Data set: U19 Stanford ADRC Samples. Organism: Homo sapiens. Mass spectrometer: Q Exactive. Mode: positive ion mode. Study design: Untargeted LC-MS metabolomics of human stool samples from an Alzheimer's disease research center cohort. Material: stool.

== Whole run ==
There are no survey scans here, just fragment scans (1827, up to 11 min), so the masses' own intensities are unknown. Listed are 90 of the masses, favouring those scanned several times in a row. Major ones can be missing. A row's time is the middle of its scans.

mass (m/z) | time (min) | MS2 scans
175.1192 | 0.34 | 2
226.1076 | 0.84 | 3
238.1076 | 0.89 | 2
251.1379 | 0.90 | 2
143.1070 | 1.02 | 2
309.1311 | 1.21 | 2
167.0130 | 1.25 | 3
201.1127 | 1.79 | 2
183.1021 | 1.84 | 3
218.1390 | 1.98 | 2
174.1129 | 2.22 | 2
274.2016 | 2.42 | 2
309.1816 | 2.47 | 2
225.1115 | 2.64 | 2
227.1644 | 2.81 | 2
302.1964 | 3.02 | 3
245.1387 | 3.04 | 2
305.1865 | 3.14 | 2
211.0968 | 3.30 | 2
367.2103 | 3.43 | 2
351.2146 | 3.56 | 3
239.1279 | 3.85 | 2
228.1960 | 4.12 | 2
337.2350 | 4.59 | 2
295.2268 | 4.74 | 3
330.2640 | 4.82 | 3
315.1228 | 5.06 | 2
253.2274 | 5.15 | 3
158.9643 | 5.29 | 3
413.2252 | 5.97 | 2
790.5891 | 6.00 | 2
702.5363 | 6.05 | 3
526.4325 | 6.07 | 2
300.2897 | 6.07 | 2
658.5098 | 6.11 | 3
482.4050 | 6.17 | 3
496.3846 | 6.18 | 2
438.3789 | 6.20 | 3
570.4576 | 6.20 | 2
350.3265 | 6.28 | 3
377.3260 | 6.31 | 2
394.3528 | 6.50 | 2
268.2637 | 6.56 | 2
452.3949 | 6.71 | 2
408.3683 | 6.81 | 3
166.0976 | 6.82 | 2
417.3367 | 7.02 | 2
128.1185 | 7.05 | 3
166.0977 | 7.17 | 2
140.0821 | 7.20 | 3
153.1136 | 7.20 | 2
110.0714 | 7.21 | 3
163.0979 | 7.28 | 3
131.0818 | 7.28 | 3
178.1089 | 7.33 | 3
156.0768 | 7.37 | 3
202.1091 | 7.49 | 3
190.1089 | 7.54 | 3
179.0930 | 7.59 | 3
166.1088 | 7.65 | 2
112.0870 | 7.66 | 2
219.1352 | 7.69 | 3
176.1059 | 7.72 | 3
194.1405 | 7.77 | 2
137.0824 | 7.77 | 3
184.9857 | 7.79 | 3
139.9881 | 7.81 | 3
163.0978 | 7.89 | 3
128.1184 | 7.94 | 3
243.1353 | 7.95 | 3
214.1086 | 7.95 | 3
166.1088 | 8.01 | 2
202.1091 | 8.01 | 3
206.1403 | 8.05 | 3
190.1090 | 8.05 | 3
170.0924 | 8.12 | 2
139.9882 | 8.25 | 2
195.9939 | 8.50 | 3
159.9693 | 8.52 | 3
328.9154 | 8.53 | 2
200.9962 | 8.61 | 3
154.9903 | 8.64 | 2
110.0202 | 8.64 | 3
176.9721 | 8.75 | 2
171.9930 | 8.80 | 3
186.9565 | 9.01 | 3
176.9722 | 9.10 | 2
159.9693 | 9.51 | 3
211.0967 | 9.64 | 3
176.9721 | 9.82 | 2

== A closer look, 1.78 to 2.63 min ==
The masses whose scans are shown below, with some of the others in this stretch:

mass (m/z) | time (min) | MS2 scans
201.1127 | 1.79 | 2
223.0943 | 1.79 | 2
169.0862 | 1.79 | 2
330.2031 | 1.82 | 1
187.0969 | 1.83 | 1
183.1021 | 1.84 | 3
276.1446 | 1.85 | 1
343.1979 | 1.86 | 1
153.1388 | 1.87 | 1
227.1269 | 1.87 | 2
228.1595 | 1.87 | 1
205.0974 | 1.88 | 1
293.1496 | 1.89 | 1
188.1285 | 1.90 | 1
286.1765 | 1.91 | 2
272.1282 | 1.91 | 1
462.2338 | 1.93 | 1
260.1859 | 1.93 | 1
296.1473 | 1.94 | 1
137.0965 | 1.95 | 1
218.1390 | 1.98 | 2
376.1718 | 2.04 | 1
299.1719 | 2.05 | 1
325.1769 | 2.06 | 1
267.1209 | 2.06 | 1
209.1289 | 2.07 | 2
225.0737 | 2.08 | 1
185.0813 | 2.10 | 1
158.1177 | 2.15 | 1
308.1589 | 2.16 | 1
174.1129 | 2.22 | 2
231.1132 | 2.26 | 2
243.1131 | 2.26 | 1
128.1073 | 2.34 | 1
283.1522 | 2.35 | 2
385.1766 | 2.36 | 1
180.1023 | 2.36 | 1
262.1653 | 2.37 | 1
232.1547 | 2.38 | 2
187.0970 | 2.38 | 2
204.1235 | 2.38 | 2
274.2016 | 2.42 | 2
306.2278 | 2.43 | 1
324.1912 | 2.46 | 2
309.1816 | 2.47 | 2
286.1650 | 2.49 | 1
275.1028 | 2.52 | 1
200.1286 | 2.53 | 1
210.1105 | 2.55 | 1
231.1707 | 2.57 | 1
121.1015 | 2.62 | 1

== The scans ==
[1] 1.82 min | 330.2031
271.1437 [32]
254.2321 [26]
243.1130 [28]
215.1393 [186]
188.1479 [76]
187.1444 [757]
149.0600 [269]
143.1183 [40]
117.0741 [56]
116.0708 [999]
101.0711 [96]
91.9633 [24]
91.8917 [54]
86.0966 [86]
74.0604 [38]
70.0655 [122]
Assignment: Ion C15H28N3O5+, likely [M+H]+ of C15H27N3O5; structure open. Estimated probability 0.98.
Peaks:
- m/z 215.1393 C10H19N2O3+ (loss of C5H9NO2)
- m/z 187.1444 C9H19N2O2+ (loss of C6H9NO3)
- m/z 149.0600 C9H9O2+
- m/z 143.1183 C7H15N2O+ (loss of C8H13NO4)
- m/z 116.0708 C5H10NO2+
- m/z 101.0711 C4H9N2O+
- m/z 86.0966 C5H12N+
- m/z 70.0655 C4H8N+
Ranked candidates for C15H27N3O5 [M+H]+:
- Thr-Ile-Pro, CCC(C)C(NC(=O)C(N)C(C)O)C(=O)N1CCCC1C(=O)O: 0.17
- Thr-Leu-Pro, CC(C)CC(NC(=O)C(N)C(C)O)C(=O)N1CCCC1C(=O)O: 0.09
- not listed: 0.74

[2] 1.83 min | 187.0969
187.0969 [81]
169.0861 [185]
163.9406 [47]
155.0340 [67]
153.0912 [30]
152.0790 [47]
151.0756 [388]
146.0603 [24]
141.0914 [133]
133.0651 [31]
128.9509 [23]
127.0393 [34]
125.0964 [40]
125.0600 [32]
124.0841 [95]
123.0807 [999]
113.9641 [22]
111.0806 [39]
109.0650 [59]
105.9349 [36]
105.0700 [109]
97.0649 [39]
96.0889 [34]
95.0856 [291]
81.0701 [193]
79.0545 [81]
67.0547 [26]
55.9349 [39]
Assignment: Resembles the [M+H]+ spectrum of Azelaic acid (O=C(O)CCCCCCCC(=O)O, m/z 189.1121); the precursor differs by -H2. That gives C9H14O4 ([M+H]+). Treat the relationship as a lead only.
Peaks:
- m/z 187.0969 precursor
- m/z 169.0861 C9H13O3+ (loss of H2O)
- m/z 151.0756 C9H11O2+ (loss of 2 H2O)
- m/z 141.0914 C8H13O2+ (loss of CH2O2)
- m/z 133.0651 C9H9O+ (loss of 3 H2O)
- m/z 125.0964 C8H13O+ (loss of CH2O3)
- m/z 123.0807 C8H11O+ (loss of CH2O2 + H2O)
- m/z 111.0806 C7H11O+ (loss of C2H4O3)
- m/z 109.0650 C7H9O+ (loss of C2H6O3)
- m/z 105.0700 C8H9+
- m/z 95.0856 C7H11+ (loss of C2H4O4)
- m/z 81.0701 C6H9+ (loss of C3H6O4)
- m/z 79.0545 C6H7+ (loss of C3H8O4)
- m/z 67.0547 C5H7+ (loss of C4H8O4)

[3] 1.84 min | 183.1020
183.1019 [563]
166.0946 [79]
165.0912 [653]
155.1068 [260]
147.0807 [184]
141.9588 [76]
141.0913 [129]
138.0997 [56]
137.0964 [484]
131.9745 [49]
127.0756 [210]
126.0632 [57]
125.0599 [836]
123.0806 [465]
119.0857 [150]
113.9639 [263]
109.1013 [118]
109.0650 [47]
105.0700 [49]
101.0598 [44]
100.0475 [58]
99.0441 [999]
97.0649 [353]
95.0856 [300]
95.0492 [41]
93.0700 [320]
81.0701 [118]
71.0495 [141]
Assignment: The ion is C10H15O3+. Estimated probability 1.00.
Peaks:
- m/z 183.1019 precursor
- m/z 165.0912 C10H13O2+ (loss of H2O)
- m/z 155.1068 C9H15O2+ (loss of CO)
- m/z 147.0807 C10H11O+ (loss of 2 H2O)
- m/z 141.0913 C8H13O2+ (loss of C2H2O)
- m/z 137.0964 C9H13O+ (loss of CH2O2)
- m/z 127.0756 C7H11O2+ (loss of C3H4O)
- m/z 125.0599 C7H9O2+ (loss of C3H6O)
- m/z 123.0806 C8H11O+ (loss of C2H4O2)
- m/z 119.0857 C9H11+ (loss of CH2O2 + H2O)
- m/z 109.1013 C8H13+ (loss of C2H2O3)
- m/z 109.0650 C7H9O+ (loss of C3H6O2)
- m/z 105.0700 C8H9+ (loss of C2H6O3)
- m/z 101.0598 C5H9O2+ (loss of C5H6O)
- m/z 99.0441 C5H7O2+ (loss of C5H8O)
- m/z 97.0649 C6H9O+ (loss of C4H6O2)
- m/z 95.0856 C7H11+ (loss of C3H4O3)
- m/z 95.0492 C6H7O+ (loss of C4H8O2)
- m/z 93.0700 C7H9+ (loss of C3H6O3)
- m/z 81.0701 C6H9+ (loss of C4H6O3)
- m/z 71.0495 C4H7O+ (loss of C6H8O2)

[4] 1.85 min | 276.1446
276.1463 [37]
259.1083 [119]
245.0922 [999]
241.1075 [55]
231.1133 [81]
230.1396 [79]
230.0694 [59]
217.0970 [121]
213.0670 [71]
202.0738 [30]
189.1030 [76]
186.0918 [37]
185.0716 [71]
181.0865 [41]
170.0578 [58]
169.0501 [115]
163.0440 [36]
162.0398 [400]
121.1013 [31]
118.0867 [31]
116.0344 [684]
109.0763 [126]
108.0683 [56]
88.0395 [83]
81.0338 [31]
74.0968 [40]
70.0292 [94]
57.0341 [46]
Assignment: Best ion formula, uncertain: C12H22NO6+. A better scan would help confirm this. Some main peaks are unassigned, so the spectrum may be mixed.

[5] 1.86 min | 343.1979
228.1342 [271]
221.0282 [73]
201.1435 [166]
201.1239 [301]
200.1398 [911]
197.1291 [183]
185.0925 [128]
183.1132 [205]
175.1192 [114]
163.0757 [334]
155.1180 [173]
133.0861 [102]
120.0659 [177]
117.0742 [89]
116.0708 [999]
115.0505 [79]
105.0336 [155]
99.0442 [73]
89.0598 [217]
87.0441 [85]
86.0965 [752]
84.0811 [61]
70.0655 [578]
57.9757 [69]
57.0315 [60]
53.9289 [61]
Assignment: Ion C15H27N4O5+, likely [M+H]+ of C15H26N4O5; structure open. Estimated probability 0.72.
Peaks:
- m/z 228.1342 C10H18N3O3+ (loss of C5H9NO2)
- m/z 201.1239 C9H17N2O3+ (loss of C6H10N2O2)
- m/z 200.1398 C9H18N3O2+ (loss of C6H9NO3)
- m/z 197.1291 C10H17N2O2+ (loss of C5H10N2O3)
- m/z 185.0925 C8H13N2O3+ (loss of C7H14N2O2)
- m/z 183.1132 C9H15N2O2+ (loss of C6H12N2O3)
- m/z 175.1192 C6H15N4O2+ (loss of C9H12O3)
- m/z 163.0757 C10H11O2+ (loss of C5H16N4O3)
- m/z 155.1180 C8H15N2O+ (loss of C7H12N2O4)
- m/z 133.0861 C6H13O3+
- m/z 120.0659 C4H10NO3+
- m/z 116.0708 C5H10NO2+
- m/z 115.0505 C4H7N2O2+
- m/z 105.0336 C7H5O+
- m/z 99.0442 C5H7O2+
- m/z 89.0598 C4H9O2+
- m/z 87.0441 C4H7O2+
- m/z 86.0965 C5H12N+
- m/z 84.0811 C5H10N+
- m/z 70.0655 C4H8N+

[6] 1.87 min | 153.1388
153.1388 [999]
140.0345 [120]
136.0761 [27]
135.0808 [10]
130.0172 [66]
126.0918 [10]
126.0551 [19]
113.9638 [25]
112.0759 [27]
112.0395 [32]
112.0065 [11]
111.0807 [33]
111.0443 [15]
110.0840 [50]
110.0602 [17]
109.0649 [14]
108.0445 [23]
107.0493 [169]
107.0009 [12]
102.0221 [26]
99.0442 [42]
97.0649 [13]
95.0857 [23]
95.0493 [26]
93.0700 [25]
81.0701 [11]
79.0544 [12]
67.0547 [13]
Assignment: Best ion formula, uncertain: C9H17N2+. The call may need more than this one scan.

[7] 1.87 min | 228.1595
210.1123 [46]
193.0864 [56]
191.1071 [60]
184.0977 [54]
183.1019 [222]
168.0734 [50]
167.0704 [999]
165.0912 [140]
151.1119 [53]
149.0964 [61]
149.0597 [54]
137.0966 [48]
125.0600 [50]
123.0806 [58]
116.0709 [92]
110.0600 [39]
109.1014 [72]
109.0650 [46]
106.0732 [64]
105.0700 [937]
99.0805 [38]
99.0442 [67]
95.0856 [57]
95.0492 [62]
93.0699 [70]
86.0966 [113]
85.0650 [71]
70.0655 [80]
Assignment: Ion C12H22NO3+, likely [M+NH4]+ of C12H18O3; structure open. Estimated probability 0.73.
Peaks:
- m/z 184.0977 C9H14NO3+ (loss of C3H8)
- m/z 183.1019 C10H15O3+ (loss of C2H7N)
- m/z 165.0912 C10H13O2+
- m/z 151.1119 C10H15O+ (loss of C2H7NO2)
- m/z 149.0964 C10H13O+
- m/z 137.0966 C9H13O+ (loss of C3H9NO2)
- m/z 125.0600 C7H9O2+ (loss of C5H13NO)
- m/z 123.0806 C8H11O+ (loss of C4H11NO2)
- m/z 109.1014 C8H13+ (loss of C4H9NO3)
- m/z 109.0650 C7H9O+ (loss of C5H13NO2)
- m/z 105.0700 C8H9+
- m/z 99.0442 C5H7O2+ (loss of C7H15NO)
- m/z 95.0856 C7H11+ (loss of C5H11NO3)
- m/z 95.0492 C6H7O+ (loss of C6H15NO2)
- m/z 93.0699 C7H9+ (loss of C5H13NO3)
- m/z 85.0650 C5H9O+ (loss of C7H13NO2)

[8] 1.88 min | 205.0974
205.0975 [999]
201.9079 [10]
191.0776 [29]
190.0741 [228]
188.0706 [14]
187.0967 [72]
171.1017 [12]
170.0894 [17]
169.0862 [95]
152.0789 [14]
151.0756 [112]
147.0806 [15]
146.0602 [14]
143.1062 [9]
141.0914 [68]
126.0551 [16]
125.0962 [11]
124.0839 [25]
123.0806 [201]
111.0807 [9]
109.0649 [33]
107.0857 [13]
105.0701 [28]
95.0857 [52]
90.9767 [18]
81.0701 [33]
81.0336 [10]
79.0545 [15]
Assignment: Ion C11H13N2O2+, likely [M+H]+ of C11H12N2O2; structure open. Estimated probability 0.75.
Peaks:
- m/z 205.0975 precursor
- m/z 190.0741 C10H10N2O2+•
- m/z 188.0706 C11H10NO2+ (loss of NH3)
- m/z 151.0756 C9H11O2+ (loss of C2H2N2)
- m/z 147.0806 C10H11O+ (loss of CH2N2O)
- m/z 146.0602 C9H8NO+ (loss of C2H5NO)
- m/z 126.0551 C6H8NO2+ (loss of C5H5N)
- m/z 123.0806 C8H11O+ (loss of C3H2N2O)
- m/z 111.0807 C7H11O+ (loss of C4H2N2O)
- m/z 109.0649 C7H9O+ (loss of C4H4N2O)
- m/z 107.0857 C8H11+ (loss of C3H2N2O2)
- m/z 105.0701 C8H9+ (loss of C3H4N2O2)
- m/z 95.0857 C7H11+ (loss of C4H2N2O2)
- m/z 81.0701 C6H9+ (loss of C5H4N2O2)
- m/z 81.0336 C5H5O+ (loss of C6H8N2O)
- m/z 79.0545 C6H7+ (loss of C5H6N2O2)

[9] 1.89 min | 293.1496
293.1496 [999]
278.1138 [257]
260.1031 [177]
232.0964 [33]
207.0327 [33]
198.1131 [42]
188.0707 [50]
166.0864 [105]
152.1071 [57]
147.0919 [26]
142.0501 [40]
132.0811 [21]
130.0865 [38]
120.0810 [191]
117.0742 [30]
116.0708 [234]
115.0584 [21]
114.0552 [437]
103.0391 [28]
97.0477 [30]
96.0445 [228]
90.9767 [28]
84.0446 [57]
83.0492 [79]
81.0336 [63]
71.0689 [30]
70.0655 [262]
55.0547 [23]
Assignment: Ion C15H21N2O4+, likely [M+H]+ of C15H20N2O4; structure open. A better scan would help confirm this. Estimated probability 0.89.
Peaks:
- m/z 293.1496 precursor
- m/z 232.0964 C13H14NO3+ (loss of C2H7NO)
- m/z 198.1131 C10H16NO3+ (loss of C5H5NO)
- m/z 188.0707 C11H10NO2+ (loss of C4H11NO2)
- m/z 166.0864 C9H12NO2+ (loss of C6H9NO2)
- m/z 152.1071 C9H14NO+ (loss of C6H7NO3)
- m/z 147.0919 C9H11N2+ (loss of C6H10O4)
- m/z 142.0501 C6H8NO3+ (loss of C9H13NO)
- m/z 132.0811 C9H10N+ (loss of C6H11NO4)
- m/z 130.0865 C6H12NO2+ (loss of C9H9NO2)
- m/z 120.0810 C8H10N+ (loss of C7H11NO4)
- m/z 116.0708 C5H10NO2+ (loss of C10H11NO2)
- m/z 114.0552 C5H8NO2+ (loss of C10H13NO2)
- m/z 103.0391 C4H7O3+ (loss of C11H14N2O)
- m/z 96.0445 C5H6NO+ (loss of C10H15NO3)
- m/z 84.0446 C4H6NO+
- m/z 83.0492 C5H7O+
- m/z 81.0336 C5H5O+
- m/z 70.0655 C4H8N+
- m/z 55.0547 C4H7+

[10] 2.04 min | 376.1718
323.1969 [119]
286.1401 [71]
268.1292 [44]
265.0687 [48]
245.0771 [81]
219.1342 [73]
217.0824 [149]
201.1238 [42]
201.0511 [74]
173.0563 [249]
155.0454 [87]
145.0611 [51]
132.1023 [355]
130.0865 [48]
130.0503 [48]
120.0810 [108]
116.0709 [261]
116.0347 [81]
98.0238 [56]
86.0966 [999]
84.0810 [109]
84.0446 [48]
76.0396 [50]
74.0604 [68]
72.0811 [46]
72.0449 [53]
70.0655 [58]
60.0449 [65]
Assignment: Ion C15H26N3O8+, likely [M+H]+ of C15H25N3O8; structure open. Estimated probability 0.81.
Peaks:
- m/z 286.1401 C12H20N3O5+ (loss of C3H6O3)
- m/z 268.1292 C12H18N3O4+ (loss of C3H8O4)
- m/z 245.0771 C9H13N2O6+ (loss of C6H13NO2)
- m/z 219.1342 C9H19N2O4+ (loss of C6H7NO4)
- m/z 217.0824 C8H13N2O5+ (loss of C7H13NO3)
- m/z 201.1238 C9H17N2O3+ (loss of C6H9NO5)
- m/z 201.0511 C7H9N2O5+ (loss of C8H17NO3)
- m/z 173.0563 C6H9N2O4+
- m/z 155.0454 C6H7N2O3+
- m/z 145.0611 C5H9N2O3+
- m/z 132.1023 C6H14NO2+
- m/z 130.0865 C6H12NO2+
- m/z 130.0503 C5H8NO3+
- m/z 120.0810 C8H10N+
- m/z 116.0709 C5H10NO2+
- m/z 116.0347 C4H6NO3+
- m/z 98.0238 C4H4NO2+
- m/z 86.0966 C5H12N+
- m/z 84.0810 C5H10N+
- m/z 84.0446 C4H6NO+
- m/z 76.0396 C2H6NO2+
- m/z 74.0604 C3H8NO+
- m/z 72.0811 C4H10N+
- m/z 72.0449 C3H6NO+
- m/z 70.0655 C4H8N+
- m/z 60.0449 C2H6NO+
Ranked candidates for C15H25N3O8 [M+H]+:
- CC(C)CC(NC(=O)CCC(N)C(=O)O)C(=O)NC(CC(=O)O)C(=O)O: 0.06
- Leu-Asp-Glu, CC(C)CC(N)C(=O)NC(CC(=O)O)C(=O)NC(CCC(=O)O)C(=O)O: 0.06
- CCC(C)C(NC(=O)C(CC(=O)O)NC(=O)CNC(=O)C(C)O)C(=O)O (in silico): 0.03
- not listed: 0.85

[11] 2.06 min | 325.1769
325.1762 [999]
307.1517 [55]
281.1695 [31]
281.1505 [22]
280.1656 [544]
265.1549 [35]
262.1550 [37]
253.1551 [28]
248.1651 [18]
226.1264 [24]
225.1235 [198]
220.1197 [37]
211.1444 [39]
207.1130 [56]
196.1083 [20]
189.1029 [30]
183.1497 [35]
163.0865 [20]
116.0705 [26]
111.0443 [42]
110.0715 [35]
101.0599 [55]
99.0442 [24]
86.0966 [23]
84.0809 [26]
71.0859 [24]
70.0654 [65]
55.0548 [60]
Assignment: Best ion formula, uncertain: C16H25N2O5+. A better scan would help confirm this.

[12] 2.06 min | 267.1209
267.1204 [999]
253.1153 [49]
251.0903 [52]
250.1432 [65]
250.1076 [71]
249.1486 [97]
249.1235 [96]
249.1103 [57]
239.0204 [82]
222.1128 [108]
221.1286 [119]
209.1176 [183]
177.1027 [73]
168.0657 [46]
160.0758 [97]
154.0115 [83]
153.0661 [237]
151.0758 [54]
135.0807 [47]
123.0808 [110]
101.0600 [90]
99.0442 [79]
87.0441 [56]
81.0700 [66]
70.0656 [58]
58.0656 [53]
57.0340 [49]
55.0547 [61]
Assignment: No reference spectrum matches. No confident formula. Mass differences fit H2O to 249.1103. Fragments with one fitting formula: 123.0808 C8H11O+, 101.0600 C5H9O2+, 99.0442 C5H7O2+, 87.0441 C4H7O2+, 81.0700 C6H9+, 70.0656 C4H8N+, 58.0656 C3H8N+, 57.0340 C3H5O+, 55.0547 C4H7+.

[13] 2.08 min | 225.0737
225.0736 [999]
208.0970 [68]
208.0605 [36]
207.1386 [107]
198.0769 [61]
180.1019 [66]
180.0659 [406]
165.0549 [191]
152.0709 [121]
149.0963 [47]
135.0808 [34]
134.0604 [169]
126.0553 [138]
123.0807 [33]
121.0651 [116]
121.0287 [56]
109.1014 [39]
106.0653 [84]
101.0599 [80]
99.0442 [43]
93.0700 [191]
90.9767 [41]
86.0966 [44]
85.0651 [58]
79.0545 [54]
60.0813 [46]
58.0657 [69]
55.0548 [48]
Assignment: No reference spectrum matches. No confident formula. Fragments with one fitting formula: 152.0709 C8H10NO2+, 123.0807 C8H11O+, 106.0653 C7H8N+, 101.0599 C5H9O2+, 99.0442 C5H7O2+, 93.0700 C7H9+, 85.0651 C5H9O+, 79.0545 C6H7+, 60.0813 C3H10N+, 58.0657 C3H8N+, 55.0548 C4H7+.

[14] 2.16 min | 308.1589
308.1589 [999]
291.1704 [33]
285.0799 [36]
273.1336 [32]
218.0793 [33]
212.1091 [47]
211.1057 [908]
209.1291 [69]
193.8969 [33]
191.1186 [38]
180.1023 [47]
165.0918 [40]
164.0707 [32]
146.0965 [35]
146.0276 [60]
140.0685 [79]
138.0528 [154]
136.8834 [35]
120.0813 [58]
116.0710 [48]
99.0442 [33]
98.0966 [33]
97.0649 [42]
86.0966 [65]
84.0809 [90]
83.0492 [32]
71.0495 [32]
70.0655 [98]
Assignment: Best ion formula, uncertain: C13H23N3NaO4+. Estimated probability 0.59.
Peaks:
- m/z 308.1589 precursor
- m/z 211.1057 C8H16N2NaO3+ (loss of C5H7NO)
- m/z 209.1291 C11H17N2O2+ (loss of C2H6NNaO2)
- m/z 191.1186 C11H15N2O+
- m/z 180.1023 C10H14NO2+ (loss of C3H9N2NaO2)
- m/z 165.0918 C10H13O2+ (loss of C3H10N3NaO2)
- m/z 140.0685 C5H11NNaO2+ (loss of C8H12N2O2)
- m/z 138.0528 C5H9NNaO2+ (loss of C8H14N2O2)
- m/z 120.0813 C8H10N+ (loss of C5H13N2NaO4)
- m/z 116.0710 C5H10NO2+ (loss of C8H13N2NaO2)
- m/z 97.0649 C6H9O+
- m/z 86.0966 C5H12N+
- m/z 84.0809 C5H10N+
- m/z 70.0655 C4H8N+
Ranked candidates for C13H23N3O4 [M+Na]+:
- CC(C)CC(N)C(=O)NCC(=O)N1CCCC1C(=O)O: 0.05
- Ile-Pro-Gly, CCC(C)C(N)C(=O)N1CCCC1C(=O)NCC(=O)O: 0.04
- Ile-Gly-Pro, CCC(C)C(N)C(=O)NCC(=O)N1CCCC1C(=O)O: 0.04
- not listed: 0.87

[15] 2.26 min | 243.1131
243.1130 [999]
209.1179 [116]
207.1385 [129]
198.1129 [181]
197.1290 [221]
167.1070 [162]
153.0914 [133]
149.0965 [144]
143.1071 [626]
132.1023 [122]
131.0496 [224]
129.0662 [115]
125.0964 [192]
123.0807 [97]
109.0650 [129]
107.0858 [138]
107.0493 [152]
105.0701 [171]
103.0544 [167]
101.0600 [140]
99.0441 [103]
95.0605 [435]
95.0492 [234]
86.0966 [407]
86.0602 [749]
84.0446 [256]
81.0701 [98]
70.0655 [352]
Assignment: Best ion formula, uncertain: C14H15N2O2+. Estimated probability 0.59.
Peaks:
- m/z 243.1130 precursor
- m/z 149.0965 C10H13O+ (loss of C4H2N2O)
- m/z 131.0496 C9H7O+ (loss of C5H8N2O)
- m/z 129.0662 C5H9N2O2+ (loss of C9H6)
- m/z 123.0807 C8H11O+ (loss of C6H4N2O)
- m/z 109.0650 C7H9O+ (loss of C7H6N2O)
- m/z 107.0858 C8H11+ (loss of C6H4N2O2)
- m/z 107.0493 C7H7O+ (loss of C7H8N2O)
- m/z 105.0701 C8H9+ (loss of C6H6N2O2)
- m/z 103.0544 C8H7+ (loss of C6H8N2O2)
- m/z 101.0600 C5H9O2+ (loss of C9H6N2)
- m/z 99.0441 C5H7O2+ (loss of C9H8N2)
- m/z 95.0605 C5H7N2+ (loss of C9H8O2)
- m/z 95.0492 C6H7O+ (loss of C8H8N2O)
- m/z 86.0602 C4H8NO+ (loss of C10H7NO)
- m/z 84.0446 C4H6NO+ (loss of C10H9NO)
- m/z 81.0701 C6H9+ (loss of C8H6N2O2)
- m/z 70.0655 C4H8N+ (loss of C10H7NO2)

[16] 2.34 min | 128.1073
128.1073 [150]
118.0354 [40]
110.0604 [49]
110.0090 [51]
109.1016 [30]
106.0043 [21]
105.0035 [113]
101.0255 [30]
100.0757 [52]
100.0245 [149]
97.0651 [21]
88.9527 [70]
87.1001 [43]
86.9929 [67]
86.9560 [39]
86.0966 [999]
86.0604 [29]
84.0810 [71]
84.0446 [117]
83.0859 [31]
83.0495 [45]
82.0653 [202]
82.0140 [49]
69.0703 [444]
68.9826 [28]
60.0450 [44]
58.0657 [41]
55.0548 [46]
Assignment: Ion C7H14NO+, likely [M+H]+ of C7H13NO; structure open. Estimated probability 0.75.
Peaks:
- m/z 128.1073 precursor
- m/z 100.0757 C5H10NO+ (loss of C2H4)
- m/z 86.0966 C5H12N+ (loss of C2H2O)
- m/z 84.0810 C5H10N+ (loss of C2H4O)
- m/z 84.0446 C4H6NO+ (loss of C3H8)
- m/z 83.0495 C5H7O+ (loss of C2H7N)
- m/z 82.0653 C5H8N+ (loss of C2H6O)
- m/z 69.0703 C5H9+ (loss of C2H5NO)
- m/z 60.0450 C2H6NO+ (loss of C5H8)
- m/z 58.0657 C3H8N+ (loss of C4H6O)
- m/z 55.0548 C4H7+ (loss of C3H7NO)

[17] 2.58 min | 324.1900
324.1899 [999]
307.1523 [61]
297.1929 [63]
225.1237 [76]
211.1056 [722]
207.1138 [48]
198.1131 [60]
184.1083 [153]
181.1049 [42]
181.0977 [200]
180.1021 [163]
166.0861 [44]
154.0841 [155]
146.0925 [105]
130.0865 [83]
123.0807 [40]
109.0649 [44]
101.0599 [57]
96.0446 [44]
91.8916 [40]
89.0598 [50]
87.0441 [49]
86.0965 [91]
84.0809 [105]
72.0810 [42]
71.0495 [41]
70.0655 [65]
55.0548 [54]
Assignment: Best ion formula, uncertain: C14H27N3NaO4+. Estimated probability 0.61.
Peaks:
- m/z 324.1899 precursor
- m/z 225.1237 C11H17N2O3+
- m/z 211.1056 C8H16N2NaO3+ (loss of C6H11NO)
- m/z 207.1138 C11H15N2O2+
- m/z 198.1131 C10H16NO3+ (loss of C4H11N2NaO)
- m/z 184.1083 C8H14N3O2+ (loss of C6H13NaO2)
- m/z 181.0977 C9H13N2O2+
- m/z 180.1021 C10H14NO2+
- m/z 166.0861 C9H12NO2+
- m/z 154.0841 C6H13NNaO2+ (loss of C8H14N2O2)
- m/z 146.0925 C5H12N3O2+ (loss of C9H15NaO2)
- m/z 130.0865 C6H12NO2+ (loss of C8H15N2NaO2)
- m/z 123.0807 C8H11O+
- m/z 109.0649 C7H9O+
- m/z 101.0599 C5H9O2+
- m/z 96.0446 C5H6NO+
- m/z 87.0441 C4H7O2+
- m/z 86.0965 C5H12N+
- m/z 84.0809 C5H10N+
- m/z 72.0810 C4H10N+
- m/z 71.0495 C4H7O+
- m/z 70.0655 C4H8N+
- m/z 55.0548 C4H7+

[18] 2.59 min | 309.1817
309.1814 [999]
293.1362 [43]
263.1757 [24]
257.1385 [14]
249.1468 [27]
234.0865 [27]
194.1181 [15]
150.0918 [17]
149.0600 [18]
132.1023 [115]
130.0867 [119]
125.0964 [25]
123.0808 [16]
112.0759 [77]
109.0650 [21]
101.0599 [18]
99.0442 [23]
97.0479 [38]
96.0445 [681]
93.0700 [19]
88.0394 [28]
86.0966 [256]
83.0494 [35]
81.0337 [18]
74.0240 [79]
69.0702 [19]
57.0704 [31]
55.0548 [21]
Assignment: Ion C16H25N2O4+, likely [M+H]+ of C16H24N2O4; structure open. A better scan would help confirm this. Estimated probability 0.74.
Peaks:
- m/z 309.1814 precursor
- m/z 132.1023 C6H14NO2+ (loss of C10H11NO2)
- m/z 130.0867 C6H12NO2+ (loss of C10H13NO2)
- m/z 112.0759 C6H10NO+ (loss of C10H15NO3)
- m/z 96.0445 C5H6NO+
- m/z 88.0394 C3H6NO2+
- m/z 86.0966 C5H12N+
- m/z 83.0494 C5H7O+
- m/z 74.0240 C2H4NO2+
- m/z 57.0704 C4H9+

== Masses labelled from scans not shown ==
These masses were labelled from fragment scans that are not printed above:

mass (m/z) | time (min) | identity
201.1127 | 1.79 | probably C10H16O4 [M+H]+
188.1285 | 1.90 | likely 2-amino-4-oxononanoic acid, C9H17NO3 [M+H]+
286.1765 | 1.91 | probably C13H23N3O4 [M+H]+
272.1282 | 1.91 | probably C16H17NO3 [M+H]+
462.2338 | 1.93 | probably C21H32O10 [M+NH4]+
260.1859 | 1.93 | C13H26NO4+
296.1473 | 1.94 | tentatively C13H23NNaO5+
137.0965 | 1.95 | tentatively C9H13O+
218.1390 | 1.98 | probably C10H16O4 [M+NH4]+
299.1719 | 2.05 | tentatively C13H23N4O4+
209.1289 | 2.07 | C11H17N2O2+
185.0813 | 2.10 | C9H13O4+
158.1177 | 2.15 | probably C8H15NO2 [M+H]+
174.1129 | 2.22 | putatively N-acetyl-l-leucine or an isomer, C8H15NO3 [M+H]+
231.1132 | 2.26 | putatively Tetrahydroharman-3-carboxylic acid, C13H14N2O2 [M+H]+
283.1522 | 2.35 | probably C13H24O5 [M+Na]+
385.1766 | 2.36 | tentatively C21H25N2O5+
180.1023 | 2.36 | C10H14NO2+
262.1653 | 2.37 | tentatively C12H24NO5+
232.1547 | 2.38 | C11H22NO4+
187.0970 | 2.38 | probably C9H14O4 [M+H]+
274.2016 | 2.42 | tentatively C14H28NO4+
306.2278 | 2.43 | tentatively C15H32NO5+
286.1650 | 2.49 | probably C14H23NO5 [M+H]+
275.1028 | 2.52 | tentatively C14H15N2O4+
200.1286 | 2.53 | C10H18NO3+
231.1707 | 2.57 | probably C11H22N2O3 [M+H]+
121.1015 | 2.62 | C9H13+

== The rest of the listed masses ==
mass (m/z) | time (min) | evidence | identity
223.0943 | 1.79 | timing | probably [M+Na]+ of the molecule that gives 201.1127 (C10H16O4)
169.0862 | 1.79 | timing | probably [M+H-H2O]+ of the molecule that gives 187.0969 (C9H14O4)
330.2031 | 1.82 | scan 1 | probably C15H27N3O5 [M+H]+
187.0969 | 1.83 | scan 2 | probably C9H14O4 [M+H]+
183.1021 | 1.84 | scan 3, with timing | probably [M+H-H2O]+ of the molecule that gives 201.1127 (C10H16O4)
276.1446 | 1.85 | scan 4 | tentatively C12H22NO6+ (the spectrum may be mixed)
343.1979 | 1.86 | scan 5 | probably C15H26N4O5 [M+H]+
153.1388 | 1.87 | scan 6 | tentatively C9H17N2+
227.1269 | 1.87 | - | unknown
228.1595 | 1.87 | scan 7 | probably C12H18O3 [M+NH4]+
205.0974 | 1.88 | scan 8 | probably C11H12N2O2 [M+H]+
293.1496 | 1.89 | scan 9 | probably C15H20N2O4 [M+H]+
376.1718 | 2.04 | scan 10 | probably C15H25N3O8 [M+H]+
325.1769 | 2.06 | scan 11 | tentatively C16H25N2O5+
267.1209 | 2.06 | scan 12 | unknown
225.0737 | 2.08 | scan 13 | unknown
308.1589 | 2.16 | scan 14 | tentatively C13H23N3NaO4+
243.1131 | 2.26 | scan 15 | tentatively C14H15N2O2+
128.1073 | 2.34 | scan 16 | probably C7H13NO [M+H]+
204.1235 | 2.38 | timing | probably [M+NH4]+ of the molecule that gives 187.0970 (C9H14O4)
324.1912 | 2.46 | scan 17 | tentatively C14H27N3NaO4+
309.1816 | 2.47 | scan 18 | probably C16H24N2O4 [M+H]+
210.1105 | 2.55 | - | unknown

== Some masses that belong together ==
- At 1.79 min, 3 masses probably come from one molecule, C10H16O4: 201.1127 [M+H]+, 223.0943 [M+Na]+ and 183.1021 [M+H-H2O]+.
- At 1.83 min, 2 masses probably come from one molecule, C9H14O4: 187.0969 [M+H]+ and 169.0862 [M+H-H2O]+.
- At 2.38 min, 2 masses probably come from one molecule, C9H14O4: 187.0970 [M+H]+ and 204.1235 [M+NH4]+.